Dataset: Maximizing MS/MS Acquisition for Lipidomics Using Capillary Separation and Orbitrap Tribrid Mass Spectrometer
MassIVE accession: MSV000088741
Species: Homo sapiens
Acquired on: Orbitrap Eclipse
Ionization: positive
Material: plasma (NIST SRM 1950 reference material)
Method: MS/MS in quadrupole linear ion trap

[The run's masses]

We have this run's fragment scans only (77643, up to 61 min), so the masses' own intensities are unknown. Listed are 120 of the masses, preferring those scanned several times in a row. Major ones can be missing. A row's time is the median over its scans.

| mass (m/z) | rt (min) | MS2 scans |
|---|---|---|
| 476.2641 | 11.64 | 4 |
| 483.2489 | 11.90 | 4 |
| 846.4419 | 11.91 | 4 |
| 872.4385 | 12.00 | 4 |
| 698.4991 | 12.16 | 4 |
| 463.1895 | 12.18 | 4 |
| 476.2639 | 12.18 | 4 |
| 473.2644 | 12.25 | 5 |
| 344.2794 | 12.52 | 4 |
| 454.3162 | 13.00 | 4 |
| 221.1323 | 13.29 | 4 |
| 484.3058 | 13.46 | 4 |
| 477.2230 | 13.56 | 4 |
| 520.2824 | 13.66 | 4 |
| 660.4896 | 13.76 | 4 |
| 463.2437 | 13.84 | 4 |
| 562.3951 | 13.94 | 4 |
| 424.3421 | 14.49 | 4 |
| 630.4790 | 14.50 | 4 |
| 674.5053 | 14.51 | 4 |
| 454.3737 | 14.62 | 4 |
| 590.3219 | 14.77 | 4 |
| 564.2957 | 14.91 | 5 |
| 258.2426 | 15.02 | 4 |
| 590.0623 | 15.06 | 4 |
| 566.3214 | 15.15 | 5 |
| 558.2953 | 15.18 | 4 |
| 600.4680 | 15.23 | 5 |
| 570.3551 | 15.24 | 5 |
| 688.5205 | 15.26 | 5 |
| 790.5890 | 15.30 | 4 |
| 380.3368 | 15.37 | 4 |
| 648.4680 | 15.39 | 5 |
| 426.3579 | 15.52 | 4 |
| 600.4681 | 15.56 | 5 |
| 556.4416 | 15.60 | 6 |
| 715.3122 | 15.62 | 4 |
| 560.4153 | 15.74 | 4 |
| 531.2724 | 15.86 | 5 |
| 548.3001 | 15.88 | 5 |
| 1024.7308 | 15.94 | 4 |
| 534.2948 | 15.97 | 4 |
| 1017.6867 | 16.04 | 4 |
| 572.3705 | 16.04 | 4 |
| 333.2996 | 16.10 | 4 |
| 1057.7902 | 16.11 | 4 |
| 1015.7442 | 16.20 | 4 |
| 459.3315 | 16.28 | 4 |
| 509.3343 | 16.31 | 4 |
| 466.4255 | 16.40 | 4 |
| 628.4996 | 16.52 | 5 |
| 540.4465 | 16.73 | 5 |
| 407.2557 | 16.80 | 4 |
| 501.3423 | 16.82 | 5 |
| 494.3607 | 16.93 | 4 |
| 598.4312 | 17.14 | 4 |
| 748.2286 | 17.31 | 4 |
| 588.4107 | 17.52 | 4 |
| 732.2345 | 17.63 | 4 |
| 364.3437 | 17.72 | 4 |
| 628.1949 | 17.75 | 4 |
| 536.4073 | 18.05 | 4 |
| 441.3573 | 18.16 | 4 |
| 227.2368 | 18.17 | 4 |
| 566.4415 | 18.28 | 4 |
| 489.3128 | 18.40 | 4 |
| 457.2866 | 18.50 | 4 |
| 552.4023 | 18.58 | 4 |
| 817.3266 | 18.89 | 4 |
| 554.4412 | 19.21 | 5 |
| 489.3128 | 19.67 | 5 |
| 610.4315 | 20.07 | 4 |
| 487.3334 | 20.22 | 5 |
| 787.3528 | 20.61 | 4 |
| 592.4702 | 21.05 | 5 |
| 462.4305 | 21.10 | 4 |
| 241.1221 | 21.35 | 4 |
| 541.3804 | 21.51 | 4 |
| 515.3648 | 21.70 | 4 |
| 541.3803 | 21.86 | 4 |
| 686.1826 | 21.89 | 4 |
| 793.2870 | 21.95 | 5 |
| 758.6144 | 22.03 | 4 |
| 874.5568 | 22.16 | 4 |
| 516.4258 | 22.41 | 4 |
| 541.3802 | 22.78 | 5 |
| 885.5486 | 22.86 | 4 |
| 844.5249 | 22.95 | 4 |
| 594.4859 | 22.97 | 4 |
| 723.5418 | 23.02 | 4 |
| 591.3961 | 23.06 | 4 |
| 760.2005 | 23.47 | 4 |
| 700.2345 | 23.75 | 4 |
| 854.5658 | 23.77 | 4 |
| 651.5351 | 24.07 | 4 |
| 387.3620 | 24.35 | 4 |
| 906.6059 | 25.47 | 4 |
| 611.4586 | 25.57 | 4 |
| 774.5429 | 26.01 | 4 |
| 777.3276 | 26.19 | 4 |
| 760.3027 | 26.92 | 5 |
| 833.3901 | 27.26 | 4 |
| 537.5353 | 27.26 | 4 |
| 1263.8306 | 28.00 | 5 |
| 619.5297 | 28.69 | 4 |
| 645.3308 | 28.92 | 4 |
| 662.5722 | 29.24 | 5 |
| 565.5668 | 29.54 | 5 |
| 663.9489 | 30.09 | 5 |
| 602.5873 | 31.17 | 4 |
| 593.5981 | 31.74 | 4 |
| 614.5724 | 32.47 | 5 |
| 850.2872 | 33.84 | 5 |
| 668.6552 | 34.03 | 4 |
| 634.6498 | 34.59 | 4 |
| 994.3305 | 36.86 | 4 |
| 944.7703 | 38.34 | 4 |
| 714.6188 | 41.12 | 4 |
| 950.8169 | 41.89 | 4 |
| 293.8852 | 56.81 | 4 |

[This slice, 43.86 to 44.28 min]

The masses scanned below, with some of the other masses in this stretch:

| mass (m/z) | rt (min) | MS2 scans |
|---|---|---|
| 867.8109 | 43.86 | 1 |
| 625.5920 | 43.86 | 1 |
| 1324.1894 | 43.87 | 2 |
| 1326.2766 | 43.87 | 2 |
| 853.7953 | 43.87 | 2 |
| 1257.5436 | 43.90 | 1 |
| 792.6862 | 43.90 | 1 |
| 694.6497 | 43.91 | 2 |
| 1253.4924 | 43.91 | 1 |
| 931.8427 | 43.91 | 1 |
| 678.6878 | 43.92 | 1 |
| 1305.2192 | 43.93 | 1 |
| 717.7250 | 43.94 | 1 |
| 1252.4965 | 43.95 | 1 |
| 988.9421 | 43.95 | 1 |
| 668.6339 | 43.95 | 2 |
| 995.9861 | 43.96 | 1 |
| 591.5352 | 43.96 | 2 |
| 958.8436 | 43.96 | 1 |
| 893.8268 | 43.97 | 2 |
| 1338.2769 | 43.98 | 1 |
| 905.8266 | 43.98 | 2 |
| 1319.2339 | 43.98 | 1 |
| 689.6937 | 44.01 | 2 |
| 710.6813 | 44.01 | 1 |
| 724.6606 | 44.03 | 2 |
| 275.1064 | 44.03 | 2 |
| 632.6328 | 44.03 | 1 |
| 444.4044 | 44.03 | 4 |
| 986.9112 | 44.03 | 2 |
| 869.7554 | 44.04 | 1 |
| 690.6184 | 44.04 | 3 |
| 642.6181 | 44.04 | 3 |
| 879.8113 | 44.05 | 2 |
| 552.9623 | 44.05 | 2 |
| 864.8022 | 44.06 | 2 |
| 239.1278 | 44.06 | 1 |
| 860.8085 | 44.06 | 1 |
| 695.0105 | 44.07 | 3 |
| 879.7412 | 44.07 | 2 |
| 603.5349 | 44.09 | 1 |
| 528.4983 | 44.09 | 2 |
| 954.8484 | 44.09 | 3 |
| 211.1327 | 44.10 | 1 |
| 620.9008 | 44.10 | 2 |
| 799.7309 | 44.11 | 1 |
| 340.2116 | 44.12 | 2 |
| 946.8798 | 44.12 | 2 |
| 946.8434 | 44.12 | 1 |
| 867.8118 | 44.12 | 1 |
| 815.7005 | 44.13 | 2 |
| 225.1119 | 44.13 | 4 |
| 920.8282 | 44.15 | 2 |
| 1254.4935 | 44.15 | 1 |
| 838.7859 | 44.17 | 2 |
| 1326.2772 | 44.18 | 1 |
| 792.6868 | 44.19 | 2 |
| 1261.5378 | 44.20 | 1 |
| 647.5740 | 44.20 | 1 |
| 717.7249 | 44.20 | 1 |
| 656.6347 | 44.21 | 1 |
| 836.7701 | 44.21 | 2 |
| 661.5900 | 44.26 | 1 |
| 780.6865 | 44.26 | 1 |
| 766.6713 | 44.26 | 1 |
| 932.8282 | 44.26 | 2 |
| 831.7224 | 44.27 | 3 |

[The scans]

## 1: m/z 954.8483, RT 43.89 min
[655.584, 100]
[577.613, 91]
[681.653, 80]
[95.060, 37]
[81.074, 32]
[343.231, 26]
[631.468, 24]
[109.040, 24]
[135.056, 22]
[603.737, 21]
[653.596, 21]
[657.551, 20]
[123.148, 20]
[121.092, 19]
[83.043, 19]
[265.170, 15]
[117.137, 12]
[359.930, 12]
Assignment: The ion is C61H112NO6+.

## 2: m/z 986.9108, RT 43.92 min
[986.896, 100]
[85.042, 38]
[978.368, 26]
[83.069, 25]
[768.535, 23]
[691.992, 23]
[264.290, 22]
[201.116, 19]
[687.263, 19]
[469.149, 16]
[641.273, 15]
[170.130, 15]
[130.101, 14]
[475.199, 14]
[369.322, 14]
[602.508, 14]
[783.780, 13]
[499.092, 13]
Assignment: Best ion formula, uncertain: C63H120NO6+.

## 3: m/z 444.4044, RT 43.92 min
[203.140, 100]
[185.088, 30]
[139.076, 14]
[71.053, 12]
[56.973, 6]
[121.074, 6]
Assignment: Best ion formula, uncertain: C26H54NO4+. This scan alone may not settle the call. Some main peaks are unassigned, so the spectrum may be mixed.

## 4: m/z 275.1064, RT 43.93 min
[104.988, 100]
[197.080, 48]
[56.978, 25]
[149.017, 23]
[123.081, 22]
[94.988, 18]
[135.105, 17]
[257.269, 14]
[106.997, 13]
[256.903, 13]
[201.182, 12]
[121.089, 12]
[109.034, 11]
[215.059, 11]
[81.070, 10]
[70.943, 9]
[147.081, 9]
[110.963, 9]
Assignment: No formula scored well. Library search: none.

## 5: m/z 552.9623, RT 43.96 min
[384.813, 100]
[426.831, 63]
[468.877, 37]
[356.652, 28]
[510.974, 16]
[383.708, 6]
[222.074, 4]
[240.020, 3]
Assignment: Reads as inorganic or metal-containing ion. Confidence 0.65.

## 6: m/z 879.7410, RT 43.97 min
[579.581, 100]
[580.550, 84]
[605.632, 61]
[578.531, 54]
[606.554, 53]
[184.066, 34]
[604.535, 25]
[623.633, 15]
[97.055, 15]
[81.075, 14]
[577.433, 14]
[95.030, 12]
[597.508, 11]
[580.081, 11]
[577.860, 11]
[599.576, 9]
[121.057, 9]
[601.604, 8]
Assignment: Best ion formula, uncertain: C57H99O6+. This ion alone may not settle the call.

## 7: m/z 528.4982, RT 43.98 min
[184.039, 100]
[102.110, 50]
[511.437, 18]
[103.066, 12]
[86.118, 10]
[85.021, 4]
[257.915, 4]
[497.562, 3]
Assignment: Best ion formula, uncertain: C32H66NO4+.

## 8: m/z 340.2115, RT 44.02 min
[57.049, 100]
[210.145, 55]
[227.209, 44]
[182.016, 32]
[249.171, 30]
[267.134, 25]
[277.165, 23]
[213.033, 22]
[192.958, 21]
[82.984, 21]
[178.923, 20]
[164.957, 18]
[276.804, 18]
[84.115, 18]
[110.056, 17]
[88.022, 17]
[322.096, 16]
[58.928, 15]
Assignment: Best ion formula, uncertain: C18H30NO5+.

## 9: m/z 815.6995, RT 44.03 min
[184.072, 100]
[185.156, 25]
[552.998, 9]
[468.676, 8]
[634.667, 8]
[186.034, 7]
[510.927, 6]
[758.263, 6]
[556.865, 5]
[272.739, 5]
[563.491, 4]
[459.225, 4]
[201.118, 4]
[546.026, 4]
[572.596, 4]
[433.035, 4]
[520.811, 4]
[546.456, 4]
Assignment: Level 3: SM 42:1;O2 | C47H95N2O6P | [M+H]+.
Fragment ions:
- 563.491 C31H68N2O4P+
- 184.072 C5H15NO4P+

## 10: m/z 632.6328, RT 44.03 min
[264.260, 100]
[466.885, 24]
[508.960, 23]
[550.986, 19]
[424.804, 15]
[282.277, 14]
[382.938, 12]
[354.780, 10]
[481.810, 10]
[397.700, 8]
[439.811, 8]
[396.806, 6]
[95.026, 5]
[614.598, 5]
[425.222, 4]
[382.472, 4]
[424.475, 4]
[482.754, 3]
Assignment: Best ion formula, uncertain: C42H82NO2+. This scan alone may not settle the call. Some main peaks are unassigned, so the spectrum may be mixed.

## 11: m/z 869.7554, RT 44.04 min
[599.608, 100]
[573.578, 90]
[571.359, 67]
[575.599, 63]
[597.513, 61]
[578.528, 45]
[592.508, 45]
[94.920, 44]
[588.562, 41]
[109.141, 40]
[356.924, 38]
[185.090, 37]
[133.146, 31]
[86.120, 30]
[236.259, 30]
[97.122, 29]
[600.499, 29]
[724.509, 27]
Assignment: Best ion formula, uncertain: C54H102NaO6+. This scan alone may not settle the call. Some main peaks are unassigned, so the spectrum may be mixed.

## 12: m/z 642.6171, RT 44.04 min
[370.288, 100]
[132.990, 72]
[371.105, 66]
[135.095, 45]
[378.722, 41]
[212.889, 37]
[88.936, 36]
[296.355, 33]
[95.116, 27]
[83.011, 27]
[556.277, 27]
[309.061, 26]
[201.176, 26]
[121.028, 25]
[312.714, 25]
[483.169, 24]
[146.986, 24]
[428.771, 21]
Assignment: Best ion formula, uncertain: C43H80NO2+. This scan alone may not settle the call. Some main peaks are unassigned, so the spectrum may be mixed.

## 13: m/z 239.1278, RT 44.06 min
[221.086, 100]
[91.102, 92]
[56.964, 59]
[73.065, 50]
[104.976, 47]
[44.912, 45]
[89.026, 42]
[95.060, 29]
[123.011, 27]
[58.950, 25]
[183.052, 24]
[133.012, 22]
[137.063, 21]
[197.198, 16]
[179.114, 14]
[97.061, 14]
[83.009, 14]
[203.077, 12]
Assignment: No formula scored well. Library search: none.

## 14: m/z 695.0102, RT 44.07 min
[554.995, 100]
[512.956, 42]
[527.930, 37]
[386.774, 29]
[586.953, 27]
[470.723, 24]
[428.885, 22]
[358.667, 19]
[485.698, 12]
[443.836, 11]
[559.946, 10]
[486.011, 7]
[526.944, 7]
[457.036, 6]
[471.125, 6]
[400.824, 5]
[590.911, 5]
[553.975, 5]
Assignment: Reads as inorganic or metal-containing ion. Confidence 0.65.

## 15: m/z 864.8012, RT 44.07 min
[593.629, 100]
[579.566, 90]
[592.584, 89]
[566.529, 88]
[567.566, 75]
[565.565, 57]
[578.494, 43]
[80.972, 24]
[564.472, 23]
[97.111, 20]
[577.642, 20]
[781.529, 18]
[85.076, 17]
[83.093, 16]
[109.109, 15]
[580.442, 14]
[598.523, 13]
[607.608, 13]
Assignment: Best ion formula, uncertain: C54H106NO6+.

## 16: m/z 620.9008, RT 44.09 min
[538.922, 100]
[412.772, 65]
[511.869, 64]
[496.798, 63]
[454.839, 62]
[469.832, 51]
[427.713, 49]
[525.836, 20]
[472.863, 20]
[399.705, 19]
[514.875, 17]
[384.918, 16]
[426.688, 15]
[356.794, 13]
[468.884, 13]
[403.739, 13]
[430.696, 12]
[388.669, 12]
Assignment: Reads as inorganic or metal-containing ion. Confidence 0.65.

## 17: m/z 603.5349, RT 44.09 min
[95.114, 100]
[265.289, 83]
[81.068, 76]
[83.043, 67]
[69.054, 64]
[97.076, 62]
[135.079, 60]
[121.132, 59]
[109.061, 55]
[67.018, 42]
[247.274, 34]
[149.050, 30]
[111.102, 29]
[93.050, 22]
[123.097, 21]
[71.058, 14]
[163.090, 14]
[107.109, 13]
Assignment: Best ion formula, uncertain: C39H71O4+.

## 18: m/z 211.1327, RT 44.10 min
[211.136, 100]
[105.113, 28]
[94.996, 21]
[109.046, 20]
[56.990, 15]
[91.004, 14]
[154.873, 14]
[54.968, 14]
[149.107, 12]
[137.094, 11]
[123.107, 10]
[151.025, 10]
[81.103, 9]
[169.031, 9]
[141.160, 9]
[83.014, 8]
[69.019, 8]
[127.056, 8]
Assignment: No formula scored well. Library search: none.

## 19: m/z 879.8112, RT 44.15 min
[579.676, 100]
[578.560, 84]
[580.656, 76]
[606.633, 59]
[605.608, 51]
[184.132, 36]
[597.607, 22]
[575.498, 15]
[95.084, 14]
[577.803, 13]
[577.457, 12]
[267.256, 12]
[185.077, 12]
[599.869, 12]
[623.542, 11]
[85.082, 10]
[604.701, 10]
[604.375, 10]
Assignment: Best ion formula, uncertain: C54H107N2O6+. This ion alone may not settle the call.

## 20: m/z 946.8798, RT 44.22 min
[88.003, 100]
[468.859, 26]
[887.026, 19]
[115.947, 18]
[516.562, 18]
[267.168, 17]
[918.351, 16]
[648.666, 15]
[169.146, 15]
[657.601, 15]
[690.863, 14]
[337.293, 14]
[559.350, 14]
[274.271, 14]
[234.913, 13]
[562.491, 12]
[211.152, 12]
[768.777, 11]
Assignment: Best ion formula, uncertain: C60H116NO6+.

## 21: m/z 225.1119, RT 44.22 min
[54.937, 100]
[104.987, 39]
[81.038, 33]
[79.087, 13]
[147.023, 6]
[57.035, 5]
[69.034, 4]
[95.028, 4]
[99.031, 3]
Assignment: The ion is C12H17O4+. This scan alone may not settle the call. Some main peaks are unassigned, so the spectrum may be mixed.

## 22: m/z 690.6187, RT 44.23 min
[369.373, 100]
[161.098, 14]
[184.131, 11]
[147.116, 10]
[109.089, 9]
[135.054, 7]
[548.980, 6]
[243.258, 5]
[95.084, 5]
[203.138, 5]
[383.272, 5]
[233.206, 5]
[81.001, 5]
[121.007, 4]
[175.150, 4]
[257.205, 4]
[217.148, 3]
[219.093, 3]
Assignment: Probably CE 20:4, C47H76O2, as [M+NH4]+. Confidence 0.74.
Fragment ions:
- 369.373 C24H49O2+
- 147.116 C11H15+

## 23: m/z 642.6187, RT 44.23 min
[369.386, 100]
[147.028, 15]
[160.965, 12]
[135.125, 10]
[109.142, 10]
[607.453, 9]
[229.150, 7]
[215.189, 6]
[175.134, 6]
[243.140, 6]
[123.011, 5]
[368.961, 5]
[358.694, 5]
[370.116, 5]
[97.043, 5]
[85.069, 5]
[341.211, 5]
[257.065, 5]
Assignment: Best ion formula, uncertain: C43H80NO2+. Some main peaks are unassigned, so the spectrum may be mixed.

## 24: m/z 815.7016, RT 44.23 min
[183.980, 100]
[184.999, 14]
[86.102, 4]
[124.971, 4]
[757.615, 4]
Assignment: Best ion formula, uncertain: C47H96N2O6P+.

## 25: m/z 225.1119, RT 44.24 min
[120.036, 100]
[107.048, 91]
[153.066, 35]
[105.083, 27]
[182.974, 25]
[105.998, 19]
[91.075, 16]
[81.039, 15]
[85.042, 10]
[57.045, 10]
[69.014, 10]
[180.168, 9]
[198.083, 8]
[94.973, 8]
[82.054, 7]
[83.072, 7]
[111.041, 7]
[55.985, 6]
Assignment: The ion is C12H17O4+. This scan alone may not settle the call. Some main peaks are unassigned, so the spectrum may be mixed.

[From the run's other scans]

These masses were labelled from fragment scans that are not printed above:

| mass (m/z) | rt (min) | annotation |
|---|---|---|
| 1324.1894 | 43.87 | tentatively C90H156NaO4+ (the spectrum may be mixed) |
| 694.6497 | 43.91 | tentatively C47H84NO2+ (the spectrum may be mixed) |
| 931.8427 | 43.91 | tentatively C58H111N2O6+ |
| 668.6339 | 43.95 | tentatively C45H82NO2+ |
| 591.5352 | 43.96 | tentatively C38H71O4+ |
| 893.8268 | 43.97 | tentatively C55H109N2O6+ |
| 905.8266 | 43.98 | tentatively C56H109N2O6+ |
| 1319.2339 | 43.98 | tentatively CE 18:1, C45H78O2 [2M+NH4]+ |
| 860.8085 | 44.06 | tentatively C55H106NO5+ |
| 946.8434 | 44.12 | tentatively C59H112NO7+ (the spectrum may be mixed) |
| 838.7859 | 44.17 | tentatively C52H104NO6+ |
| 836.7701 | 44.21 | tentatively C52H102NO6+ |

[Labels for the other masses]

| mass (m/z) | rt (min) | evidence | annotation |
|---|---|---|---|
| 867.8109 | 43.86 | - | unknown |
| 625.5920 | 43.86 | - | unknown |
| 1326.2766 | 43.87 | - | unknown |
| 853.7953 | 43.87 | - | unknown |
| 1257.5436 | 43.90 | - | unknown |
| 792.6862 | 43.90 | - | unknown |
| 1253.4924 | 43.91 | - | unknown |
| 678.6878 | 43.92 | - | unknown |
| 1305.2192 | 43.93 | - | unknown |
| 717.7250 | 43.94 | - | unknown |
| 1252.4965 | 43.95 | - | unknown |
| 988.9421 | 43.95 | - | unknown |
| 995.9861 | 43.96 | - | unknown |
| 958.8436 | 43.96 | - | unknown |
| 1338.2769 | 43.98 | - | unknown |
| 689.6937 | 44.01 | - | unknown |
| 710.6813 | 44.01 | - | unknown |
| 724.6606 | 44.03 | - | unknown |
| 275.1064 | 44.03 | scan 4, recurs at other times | unknown (perhaps background, or a peak's tail) |
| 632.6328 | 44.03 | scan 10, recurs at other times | tentatively C42H82NO2+ (the spectrum may be mixed) (perhaps background, or a peak's tail) |
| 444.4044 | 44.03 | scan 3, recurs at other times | tentatively C26H54NO4+ (the spectrum may be mixed) (perhaps background, or a peak's tail) |
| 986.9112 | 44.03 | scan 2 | tentatively C63H120NO6+ |
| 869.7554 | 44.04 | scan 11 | tentatively C54H102NaO6+ (the spectrum may be mixed) |
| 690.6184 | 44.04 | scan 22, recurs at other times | likely CE 20:4, C47H76O2 [M+NH4]+ (perhaps background, or a peak's tail) |
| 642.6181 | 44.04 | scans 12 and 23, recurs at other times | tentatively C43H80NO2+ (the spectrum may be mixed) (perhaps background, or a peak's tail) |
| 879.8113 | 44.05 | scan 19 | tentatively C54H107N2O6+ |
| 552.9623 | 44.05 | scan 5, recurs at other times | probably an inorganic or metal-containing ion (perhaps background, or a peak's tail) |
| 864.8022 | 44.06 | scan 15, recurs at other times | tentatively C54H106NO6+ (perhaps background, or a peak's tail) |
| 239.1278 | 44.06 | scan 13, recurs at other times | unknown (perhaps background, or a peak's tail) |
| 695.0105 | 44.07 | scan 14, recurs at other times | probably an inorganic or metal-containing ion (perhaps background, or a peak's tail) |
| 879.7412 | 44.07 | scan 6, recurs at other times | tentatively C57H99O6+ (perhaps background, or a peak's tail) |
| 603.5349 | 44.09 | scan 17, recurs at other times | tentatively C39H71O4+ (perhaps background, or a peak's tail) |
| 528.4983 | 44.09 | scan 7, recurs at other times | tentatively C32H66NO4+ (perhaps background, or a peak's tail) |
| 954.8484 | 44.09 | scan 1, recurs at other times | probably C61H112NO6+ (perhaps background, or a peak's tail) |
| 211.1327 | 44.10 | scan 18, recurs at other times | unknown (perhaps background, or a peak's tail) |
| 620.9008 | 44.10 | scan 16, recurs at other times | probably an inorganic or metal-containing ion (perhaps background, or a peak's tail) |
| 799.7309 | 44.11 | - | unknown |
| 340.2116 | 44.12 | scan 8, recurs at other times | tentatively C18H30NO5+ (perhaps background, or a peak's tail) |
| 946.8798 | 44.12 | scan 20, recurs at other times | tentatively C60H116NO6+ (perhaps background, or a peak's tail) |
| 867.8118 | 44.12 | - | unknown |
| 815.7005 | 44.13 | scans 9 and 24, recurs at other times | SM 42:1;O2, C47H95N2O6P [M+H]+ (perhaps background, or a peak's tail) |
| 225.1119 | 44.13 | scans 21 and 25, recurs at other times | probably C12H17O4+ (the spectrum may be mixed) (perhaps background, or a peak's tail) |
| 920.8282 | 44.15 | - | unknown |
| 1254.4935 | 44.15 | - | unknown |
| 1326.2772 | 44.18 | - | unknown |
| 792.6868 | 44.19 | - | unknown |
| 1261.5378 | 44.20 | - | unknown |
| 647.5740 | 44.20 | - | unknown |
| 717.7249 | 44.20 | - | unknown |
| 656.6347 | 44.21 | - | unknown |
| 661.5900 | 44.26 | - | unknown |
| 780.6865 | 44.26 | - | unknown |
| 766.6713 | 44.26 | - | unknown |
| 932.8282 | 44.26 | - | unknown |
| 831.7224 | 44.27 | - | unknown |